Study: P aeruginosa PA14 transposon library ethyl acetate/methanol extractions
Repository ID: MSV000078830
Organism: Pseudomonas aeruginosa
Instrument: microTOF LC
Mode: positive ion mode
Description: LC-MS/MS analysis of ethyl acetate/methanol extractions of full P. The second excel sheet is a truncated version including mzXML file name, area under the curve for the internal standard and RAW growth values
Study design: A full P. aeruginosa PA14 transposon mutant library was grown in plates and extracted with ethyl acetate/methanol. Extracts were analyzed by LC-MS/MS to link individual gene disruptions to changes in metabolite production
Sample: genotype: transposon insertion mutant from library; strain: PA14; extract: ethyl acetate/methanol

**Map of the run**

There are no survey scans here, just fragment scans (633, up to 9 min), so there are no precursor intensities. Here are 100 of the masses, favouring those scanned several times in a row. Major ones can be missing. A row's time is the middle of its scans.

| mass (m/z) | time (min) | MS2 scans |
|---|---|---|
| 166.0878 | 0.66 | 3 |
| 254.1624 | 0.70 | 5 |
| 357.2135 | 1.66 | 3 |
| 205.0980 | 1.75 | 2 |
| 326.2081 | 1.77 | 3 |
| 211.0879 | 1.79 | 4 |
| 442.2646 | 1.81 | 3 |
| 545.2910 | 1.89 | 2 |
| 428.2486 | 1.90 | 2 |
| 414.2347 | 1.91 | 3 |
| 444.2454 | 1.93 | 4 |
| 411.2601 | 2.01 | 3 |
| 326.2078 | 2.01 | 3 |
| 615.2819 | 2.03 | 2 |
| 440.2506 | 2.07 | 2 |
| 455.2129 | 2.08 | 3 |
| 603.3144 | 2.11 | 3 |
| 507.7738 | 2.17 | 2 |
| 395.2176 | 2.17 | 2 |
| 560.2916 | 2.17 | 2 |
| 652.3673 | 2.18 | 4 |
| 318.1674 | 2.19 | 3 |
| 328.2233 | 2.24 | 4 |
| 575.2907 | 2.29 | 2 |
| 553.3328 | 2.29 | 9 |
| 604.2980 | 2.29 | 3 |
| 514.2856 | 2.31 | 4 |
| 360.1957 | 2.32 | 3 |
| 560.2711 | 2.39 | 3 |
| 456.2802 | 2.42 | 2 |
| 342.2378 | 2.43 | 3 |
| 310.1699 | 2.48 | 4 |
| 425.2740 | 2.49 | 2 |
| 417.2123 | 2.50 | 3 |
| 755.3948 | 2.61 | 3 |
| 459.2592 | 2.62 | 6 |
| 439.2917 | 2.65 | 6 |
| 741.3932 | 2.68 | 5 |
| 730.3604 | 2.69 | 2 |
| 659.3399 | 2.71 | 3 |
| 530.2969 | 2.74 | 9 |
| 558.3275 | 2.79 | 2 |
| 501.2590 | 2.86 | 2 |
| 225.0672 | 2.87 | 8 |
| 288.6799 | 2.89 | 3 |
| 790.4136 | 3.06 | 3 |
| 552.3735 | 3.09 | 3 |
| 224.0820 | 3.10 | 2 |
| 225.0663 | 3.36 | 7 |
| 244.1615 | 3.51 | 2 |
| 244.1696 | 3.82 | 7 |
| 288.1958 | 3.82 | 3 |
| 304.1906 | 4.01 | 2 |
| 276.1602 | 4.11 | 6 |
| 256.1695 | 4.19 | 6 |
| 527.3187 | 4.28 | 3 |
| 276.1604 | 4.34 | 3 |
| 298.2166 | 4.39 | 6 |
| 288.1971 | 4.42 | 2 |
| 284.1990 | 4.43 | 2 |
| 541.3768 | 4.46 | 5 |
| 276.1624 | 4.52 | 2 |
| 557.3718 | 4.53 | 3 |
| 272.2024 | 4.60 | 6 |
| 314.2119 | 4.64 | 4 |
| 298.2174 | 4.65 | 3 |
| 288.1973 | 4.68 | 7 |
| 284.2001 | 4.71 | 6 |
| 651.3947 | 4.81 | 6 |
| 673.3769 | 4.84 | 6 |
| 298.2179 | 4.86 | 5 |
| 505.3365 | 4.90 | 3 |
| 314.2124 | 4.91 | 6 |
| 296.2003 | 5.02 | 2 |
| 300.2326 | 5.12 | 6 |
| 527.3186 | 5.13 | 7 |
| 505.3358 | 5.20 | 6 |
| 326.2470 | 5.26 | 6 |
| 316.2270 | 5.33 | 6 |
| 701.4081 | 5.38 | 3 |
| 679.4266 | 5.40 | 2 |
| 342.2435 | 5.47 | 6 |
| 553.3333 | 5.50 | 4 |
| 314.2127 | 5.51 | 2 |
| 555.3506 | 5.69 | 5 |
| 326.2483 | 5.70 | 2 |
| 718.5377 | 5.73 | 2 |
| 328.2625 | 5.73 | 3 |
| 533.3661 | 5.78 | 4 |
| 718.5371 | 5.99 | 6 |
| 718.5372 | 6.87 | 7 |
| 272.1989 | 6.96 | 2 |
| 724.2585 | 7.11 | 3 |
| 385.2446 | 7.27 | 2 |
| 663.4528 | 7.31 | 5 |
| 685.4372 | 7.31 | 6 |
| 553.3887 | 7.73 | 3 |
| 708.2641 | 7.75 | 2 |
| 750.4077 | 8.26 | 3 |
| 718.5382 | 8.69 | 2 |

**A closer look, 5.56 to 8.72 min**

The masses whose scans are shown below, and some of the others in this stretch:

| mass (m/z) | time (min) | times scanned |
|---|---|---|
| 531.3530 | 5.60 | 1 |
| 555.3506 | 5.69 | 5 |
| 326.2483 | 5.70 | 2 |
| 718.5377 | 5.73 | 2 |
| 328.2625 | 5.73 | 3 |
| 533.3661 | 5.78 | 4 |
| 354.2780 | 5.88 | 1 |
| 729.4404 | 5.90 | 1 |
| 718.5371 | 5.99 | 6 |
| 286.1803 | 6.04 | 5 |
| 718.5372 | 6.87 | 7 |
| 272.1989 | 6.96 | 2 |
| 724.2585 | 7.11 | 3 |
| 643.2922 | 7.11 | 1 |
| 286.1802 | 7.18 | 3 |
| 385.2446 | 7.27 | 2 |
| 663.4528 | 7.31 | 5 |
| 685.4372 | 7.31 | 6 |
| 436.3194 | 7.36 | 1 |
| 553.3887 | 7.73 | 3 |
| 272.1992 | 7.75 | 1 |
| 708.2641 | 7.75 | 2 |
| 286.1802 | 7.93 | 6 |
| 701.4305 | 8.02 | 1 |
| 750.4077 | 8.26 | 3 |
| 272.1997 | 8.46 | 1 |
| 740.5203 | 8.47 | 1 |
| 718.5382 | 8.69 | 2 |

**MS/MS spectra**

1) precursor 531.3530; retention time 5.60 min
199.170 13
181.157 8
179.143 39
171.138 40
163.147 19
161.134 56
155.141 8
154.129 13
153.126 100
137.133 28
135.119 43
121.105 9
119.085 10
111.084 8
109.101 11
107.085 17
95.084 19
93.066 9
Likely formula C28H50O9 ([M+H]+, ion C28H51O9+).
Peak formulas, by exact mass:
- 199.170: C12H23O2+
- 181.157: C12H21O+
- 179.143: C12H19O+
- 171.138: C10H19O2+
- 163.147: C12H19+
- 153.126: C10H17O+
- 137.133: C10H17+
- 135.119: C10H15+
- 119.085: C9H11+
- 109.101: C8H13+
- 107.085: C8H11+
- 95.084: C7H11+

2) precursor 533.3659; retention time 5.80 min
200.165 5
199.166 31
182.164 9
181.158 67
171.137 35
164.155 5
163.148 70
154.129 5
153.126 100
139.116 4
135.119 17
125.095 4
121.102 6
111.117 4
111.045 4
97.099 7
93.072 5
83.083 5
Tentatively CCCCCCCCCC(CC(=O)OC(CCCCCCC)CC(=O)O)OC1OC(C)C(O)C(O)C1O or a related isomer (C28H52O9, [M+H]+).
Peak formulas, by exact mass:
- 181.158: C12H21O+
- 171.137: C10H19O2+
- 163.148: C12H19+
- 153.126: C10H17O+
- 135.119: C10H15+
- 125.095: C8H13O+
- 121.102: C9H13+
- 111.117: C8H15+
- 111.045: C6H7O2+
Possible structures for C28H52O9 [M+H]+ (probability):
- CCCCCCCCCC(CC(=O)OC(CCCCCCC)CC(=O)O)OC1OC(C)C(O)C(O)C1O: 26%
- CCCCCCCCCC(CC(=O)O)OC(=O)CC(CCCCCCC)OC1OC(C)C(O)C(O)C1O: 18%
- not listed: 56%

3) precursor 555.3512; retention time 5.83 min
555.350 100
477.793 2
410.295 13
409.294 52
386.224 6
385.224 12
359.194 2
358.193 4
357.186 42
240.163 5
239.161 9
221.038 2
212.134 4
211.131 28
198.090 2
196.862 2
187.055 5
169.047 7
Tentatively CCCCCCCCCC(CC(=O)O)OC(=O)CC(CCCCCCC)OC1OC(C)C(O)C(O)C1O or a related isomer (C28H52O9, [M+Na]+).
Peak formulas, by exact mass:
- 555.350: C28H52NaO9+ precursor
- 357.186: C16H30NaO7+ loss of C12H22O2
- 239.161: C12H24NaO3+
- 169.047: C6H10NaO4+
Possible structures for C28H52O9 [M+Na]+ (probability):
- CCCCCCCCCC(CC(=O)O)OC(=O)CC(CCCCCCC)OC1OC(C)C(O)C(O)C1O: 40%
- CCCCCCCCCC(CC(=O)OC(CCCCCCC)CC(=O)O)OC1OC(C)C(O)C(O)C1O: 15%
- not listed: 45%

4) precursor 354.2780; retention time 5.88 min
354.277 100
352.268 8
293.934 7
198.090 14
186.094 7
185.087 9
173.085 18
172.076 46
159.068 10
Best ion formula, uncertain: C24H36NO+. A better scan would help confirm this.
Peak formulas, by exact mass:
- 354.277: C24H36NO+ precursor
- 198.090: C13H12NO+ loss of C11H24
- 172.076: C11H10NO+ loss of C13H26

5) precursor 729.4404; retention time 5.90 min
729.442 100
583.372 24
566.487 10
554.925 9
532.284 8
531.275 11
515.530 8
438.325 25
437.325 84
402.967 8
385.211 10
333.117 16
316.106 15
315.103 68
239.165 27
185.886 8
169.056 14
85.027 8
Likely formula C36H66O13 ([M+Na]+, ion C36H66NaO13+). A better scan would help confirm this.
Peak formulas, by exact mass:
- 729.442: C36H66NaO13+ precursor
- 583.372: C28H55O12+ loss of C8H11NaO
- 239.165: C14H23O3+
Possible structures for C36H66O13 [M+Na]+ (probability):
- CCCCCCCCCC(CC(=O)O)OC(=O)CC(CCCCCCCCC)OC1OC(C)C(O)C(O)C1OC1OC(C)C(O)C(O)C1O: 35%
- not listed: 65%

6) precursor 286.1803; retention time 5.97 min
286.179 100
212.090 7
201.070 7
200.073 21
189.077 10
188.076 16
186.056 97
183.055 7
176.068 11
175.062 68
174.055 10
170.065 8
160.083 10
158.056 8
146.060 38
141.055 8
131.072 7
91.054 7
Likely formula C18H23NO2 ([M+H]+, ion C18H24NO2+). Likely class: Quinolines and derivatives.
Peak formulas, by exact mass:
- 286.179: C18H24NO2+ precursor
- 186.056: C11H8NO2+ loss of C7H16
- 174.055: C10H8NO2+ loss of C8H16
- 146.060: C9H8NO+ loss of C9H16O
- 91.054: C7H7+ loss of C11H17NO2

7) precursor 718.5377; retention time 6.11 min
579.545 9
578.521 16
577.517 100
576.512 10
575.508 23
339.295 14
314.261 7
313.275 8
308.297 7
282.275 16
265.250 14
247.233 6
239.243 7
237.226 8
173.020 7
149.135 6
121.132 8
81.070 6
Probably PE 34:1, C39H76NO8P, as [M+H]+.
Peak formulas, by exact mass:
- 577.517: C37H69O4+ loss of C2H8NO4P
- 575.508: C37H67O4+
- 313.275: C19H37O3+
- 308.297: C20H38NO+
- 265.250: C18H33O+
- 173.020: C3H10O6P+
- 81.070: C6H9+

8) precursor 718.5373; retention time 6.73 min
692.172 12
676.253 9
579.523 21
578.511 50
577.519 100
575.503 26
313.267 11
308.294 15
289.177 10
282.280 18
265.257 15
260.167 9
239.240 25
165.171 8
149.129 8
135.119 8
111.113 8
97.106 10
Likely formula C39H76NO8P ([M+H]+, ion C39H77NO8P+).
Peak formulas, by exact mass:
- 577.519: C37H69O4+ loss of C2H8NO4P
- 575.503: C37H67O4+
- 308.294: C20H38NO+
- 289.177: C18H25O3+
- 282.280: C18H36NO+
- 260.167: C16H22NO2+

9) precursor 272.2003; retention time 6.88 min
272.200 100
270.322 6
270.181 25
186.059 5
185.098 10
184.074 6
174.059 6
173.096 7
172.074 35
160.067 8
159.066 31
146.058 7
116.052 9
Likely formula C18H25NO ([M+H]+, ion C18H26NO+).

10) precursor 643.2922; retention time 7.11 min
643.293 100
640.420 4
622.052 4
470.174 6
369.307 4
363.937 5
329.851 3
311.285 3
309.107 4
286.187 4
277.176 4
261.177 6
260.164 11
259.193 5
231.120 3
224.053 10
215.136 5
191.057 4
Best ion formula, uncertain: C33H50NaO7P2+. Another ion of the same compound would help confirm this.

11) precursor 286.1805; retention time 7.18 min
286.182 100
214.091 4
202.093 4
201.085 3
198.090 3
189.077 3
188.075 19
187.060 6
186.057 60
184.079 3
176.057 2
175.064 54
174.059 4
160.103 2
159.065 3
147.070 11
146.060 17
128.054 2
Reads as calcium adduct ion (CaC15H29NNa+).

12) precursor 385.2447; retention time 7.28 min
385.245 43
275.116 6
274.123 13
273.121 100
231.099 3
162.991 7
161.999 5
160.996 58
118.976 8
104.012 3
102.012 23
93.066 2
Likely formula C19H36N4S2 ([M+H]+, ion C19H37N4S2+).
Peak formulas, by exact mass:
- 385.245: C19H37N4S2+ precursor
- 273.121: C11H21N4S2+ loss of C8H16
Possible structures for C19H36N4S2 [M+H]+ (probability):
- 4,6-bis(octylsulfanyl)-1,3,5-triazin-2-amine, CCCCCCCCSc1nc(N)nc(SCCCCCCCC)n1: 23%
- 6-(dioctylamino)-1H-1,3,5-triazine-2,4-dithione, CCCCCCCCN(CCCCCCCC)c1nc(=S)[nH]c(=S)[nH]1: 9%
- CCCCC(CC)CSc1nc(N)nc(SCC(CC)CCCC)n1 (in silico): 7%
- 6-[bis(2-ethylhexyl)amino]-1H-1,3,5-triazine-2,4-dithione, CCCCC(CC)CN(CC(CC)CCCC)c1nc(=S)[nH]c(=S)[nH]1: 3%
- not listed: 58%

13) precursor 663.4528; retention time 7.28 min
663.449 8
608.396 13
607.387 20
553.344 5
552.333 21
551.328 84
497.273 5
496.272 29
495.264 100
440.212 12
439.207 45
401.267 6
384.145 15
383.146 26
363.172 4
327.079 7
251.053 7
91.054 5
[M+H]+ of C42H63O4P, probably Tris(2,4-di-tert-butylphenyl)phosphate, CC(C)(C)c1ccc(OP(=O)(Oc2ccc(C(C)(C)C)cc2C(C)(C)C)Oc2ccc(C(C)(C)C)cc2C(C)(C)C)c(C(C)(C)C)c1.
Peak formulas, by exact mass:
- 663.449: C42H64O4P+ precursor
- 607.387: C38H56O4P+ loss of C4H8
- 553.344: C34H50O4P+ loss of C8H14
- 551.328: C34H48O4P+ loss of C8H16
- 495.264: C30H40O4P+ loss of C12H24
- 439.207: C26H32O4P+
- 91.054: C7H7+
Possible structures for C42H63O4P [M+H]+ (probability):
- Tris(2,4-di-tert-butylphenyl)phosphate, CC(C)(C)c1ccc(OP(=O)(Oc2ccc(C(C)(C)C)cc2C(C)(C)C)Oc2ccc(C(C)(C)C)cc2C(C)(C)C)c(C(C)(C)C)c1: 83%
- not listed: 17%

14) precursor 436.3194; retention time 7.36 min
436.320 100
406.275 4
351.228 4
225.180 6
Best ion formula, uncertain: C27H43NNaO2+.
Peak formulas, by exact mass:
- 436.320: C27H43NNaO2+ precursor
- 406.275: C25H37NNaO2+ loss of C2H6
- 351.228: C22H32NaO2+ loss of C5H11N

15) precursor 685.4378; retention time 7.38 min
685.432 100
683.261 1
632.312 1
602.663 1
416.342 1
Comes out with scan 13, and the two masses fit one molecule, C42H63O4P, as [M+H]+ there and [M+Na]+ here. The ion is then C42H63NaO4P+.

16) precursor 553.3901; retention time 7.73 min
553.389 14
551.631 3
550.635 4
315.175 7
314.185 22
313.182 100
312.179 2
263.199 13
Likely formula C30H58O5S ([M+Na]+, ion C30H58NaO5S+).
Possible structures for C30H58O5S [M+Na]+ (probability):
- Didodecyl 3,3'-sulphinylbispropionate, CCCCCCCCCCCCOC(=O)CC[S+]([O-])CCC(=O)OCCCCCCCCCCCC: 37%
- not listed: 63%

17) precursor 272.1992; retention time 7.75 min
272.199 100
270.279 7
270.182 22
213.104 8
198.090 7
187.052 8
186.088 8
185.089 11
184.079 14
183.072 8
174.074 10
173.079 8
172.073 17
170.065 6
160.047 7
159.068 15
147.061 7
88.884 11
Best ion formula, uncertain: C18H26NO+. A better scan would help confirm this.

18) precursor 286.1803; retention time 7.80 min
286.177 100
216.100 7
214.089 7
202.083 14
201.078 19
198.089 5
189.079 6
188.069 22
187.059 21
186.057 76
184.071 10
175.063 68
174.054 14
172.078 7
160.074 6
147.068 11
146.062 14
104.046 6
Reads as calcium adduct ion (CaC15H29NNa+).

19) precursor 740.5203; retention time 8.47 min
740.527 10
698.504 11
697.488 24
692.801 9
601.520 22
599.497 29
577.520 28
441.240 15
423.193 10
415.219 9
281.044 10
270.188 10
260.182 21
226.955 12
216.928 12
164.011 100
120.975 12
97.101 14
Tentatively the lipid PE 34:1 (C39H76NO8P, [M+Na]+).
Peak formulas, by exact mass:
- 740.527: C39H76NNaO8P+ precursor
- 698.504: C37H74NNaO7P+ loss of C2H2O
- 601.520: C37H70NaO4+ loss of C2H6NO4P
- 599.497: C37H68NaO4+ loss of C2H8NO4P
- 441.240: C21H39NaO6P+
- 415.219: C19H37NaO6P+
- 270.188: C18H24NO+
- 97.101: C7H13+

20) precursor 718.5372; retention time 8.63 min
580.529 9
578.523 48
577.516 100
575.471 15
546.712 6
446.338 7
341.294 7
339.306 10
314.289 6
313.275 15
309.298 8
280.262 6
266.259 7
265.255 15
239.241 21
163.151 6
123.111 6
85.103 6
Probably PE 34:1, C39H76NO8P, as [M+H]+.
Peak formulas, by exact mass:
- 578.523: C33H73NO4P+ loss of C6H4O4
- 577.516: C37H69O4+ loss of C2H8NO4P
- 575.471: C36H63O5+
- 446.338: C24H49NO4P+
- 339.306: C25H39+
- 313.275: C19H37O3+
- 280.262: C18H34NO+
- 265.255: C18H33O+

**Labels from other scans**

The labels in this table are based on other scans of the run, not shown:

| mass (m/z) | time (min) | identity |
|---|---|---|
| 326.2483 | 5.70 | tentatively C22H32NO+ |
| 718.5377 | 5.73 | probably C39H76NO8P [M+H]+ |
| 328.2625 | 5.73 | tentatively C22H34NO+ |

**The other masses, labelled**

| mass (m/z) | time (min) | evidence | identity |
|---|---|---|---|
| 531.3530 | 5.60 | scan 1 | probably C28H50O9 [M+H]+ |
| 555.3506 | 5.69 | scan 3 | tentatively CCCCCCCCCC(CC(=O)O)OC(=O)CC(CCCCCCC)OC1OC(C)C(O)C(O)C1O or an isomer, C28H52O9 [M+Na]+ |
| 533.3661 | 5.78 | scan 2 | tentatively CCCCCCCCCC(CC(=O)OC(CCCCCCC)CC(=O)O)OC1OC(C)C(O)C(O)C1O or an isomer, C28H52O9 [M+H]+ |
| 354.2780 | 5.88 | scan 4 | tentatively C24H36NO+ |
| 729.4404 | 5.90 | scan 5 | probably C36H66O13 [M+Na]+ |
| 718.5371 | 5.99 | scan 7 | likely PE 34:1, C39H76NO8P [M+H]+ |
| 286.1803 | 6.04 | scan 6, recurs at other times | probably C18H23NO2 [M+H]+ (perhaps background, or a peak's tail) |
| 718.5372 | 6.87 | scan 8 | probably C39H76NO8P [M+H]+ |
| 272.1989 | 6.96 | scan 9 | probably C18H25NO [M+H]+ |
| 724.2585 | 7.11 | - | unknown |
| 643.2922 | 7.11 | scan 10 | tentatively C33H50NaO7P2+ |
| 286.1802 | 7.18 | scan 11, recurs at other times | probably a calcium adduct ion (perhaps background, or a peak's tail) |
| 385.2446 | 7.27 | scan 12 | probably C19H36N4S2 [M+H]+ |
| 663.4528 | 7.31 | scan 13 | likely Tris(2,4-di-tert-butylphenyl)phosphate, C42H63O4P [M+H]+, usually a lab contaminant |
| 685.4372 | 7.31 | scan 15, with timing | probably [M+Na]+ of the molecule that gives 663.4528 (likely Tris(2,4-di-tert-butylphenyl)phosphate), usually a lab contaminant |
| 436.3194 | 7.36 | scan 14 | tentatively C27H43NNaO2+ |
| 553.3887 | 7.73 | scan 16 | probably C30H58O5S [M+Na]+ |
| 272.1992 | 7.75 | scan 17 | tentatively C18H26NO+ |
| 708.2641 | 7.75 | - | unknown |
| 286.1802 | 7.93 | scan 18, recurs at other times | probably a calcium adduct ion (perhaps background, or a peak's tail) |
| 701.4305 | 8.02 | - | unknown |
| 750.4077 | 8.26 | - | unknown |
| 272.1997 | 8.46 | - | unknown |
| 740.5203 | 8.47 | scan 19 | tentatively PE 34:1, C39H76NO8P [M+Na]+ |
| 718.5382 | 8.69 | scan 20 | likely PE 34:1, C39H76NO8P [M+H]+ |

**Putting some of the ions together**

- At 7.31 min, 2 masses probably come from one molecule, likely Tris(2,4-di-tert-butylphenyl)phosphate (C42H63O4P), usually a lab contaminant: 663.4528 [M+H]+ and 685.4372 [M+Na]+.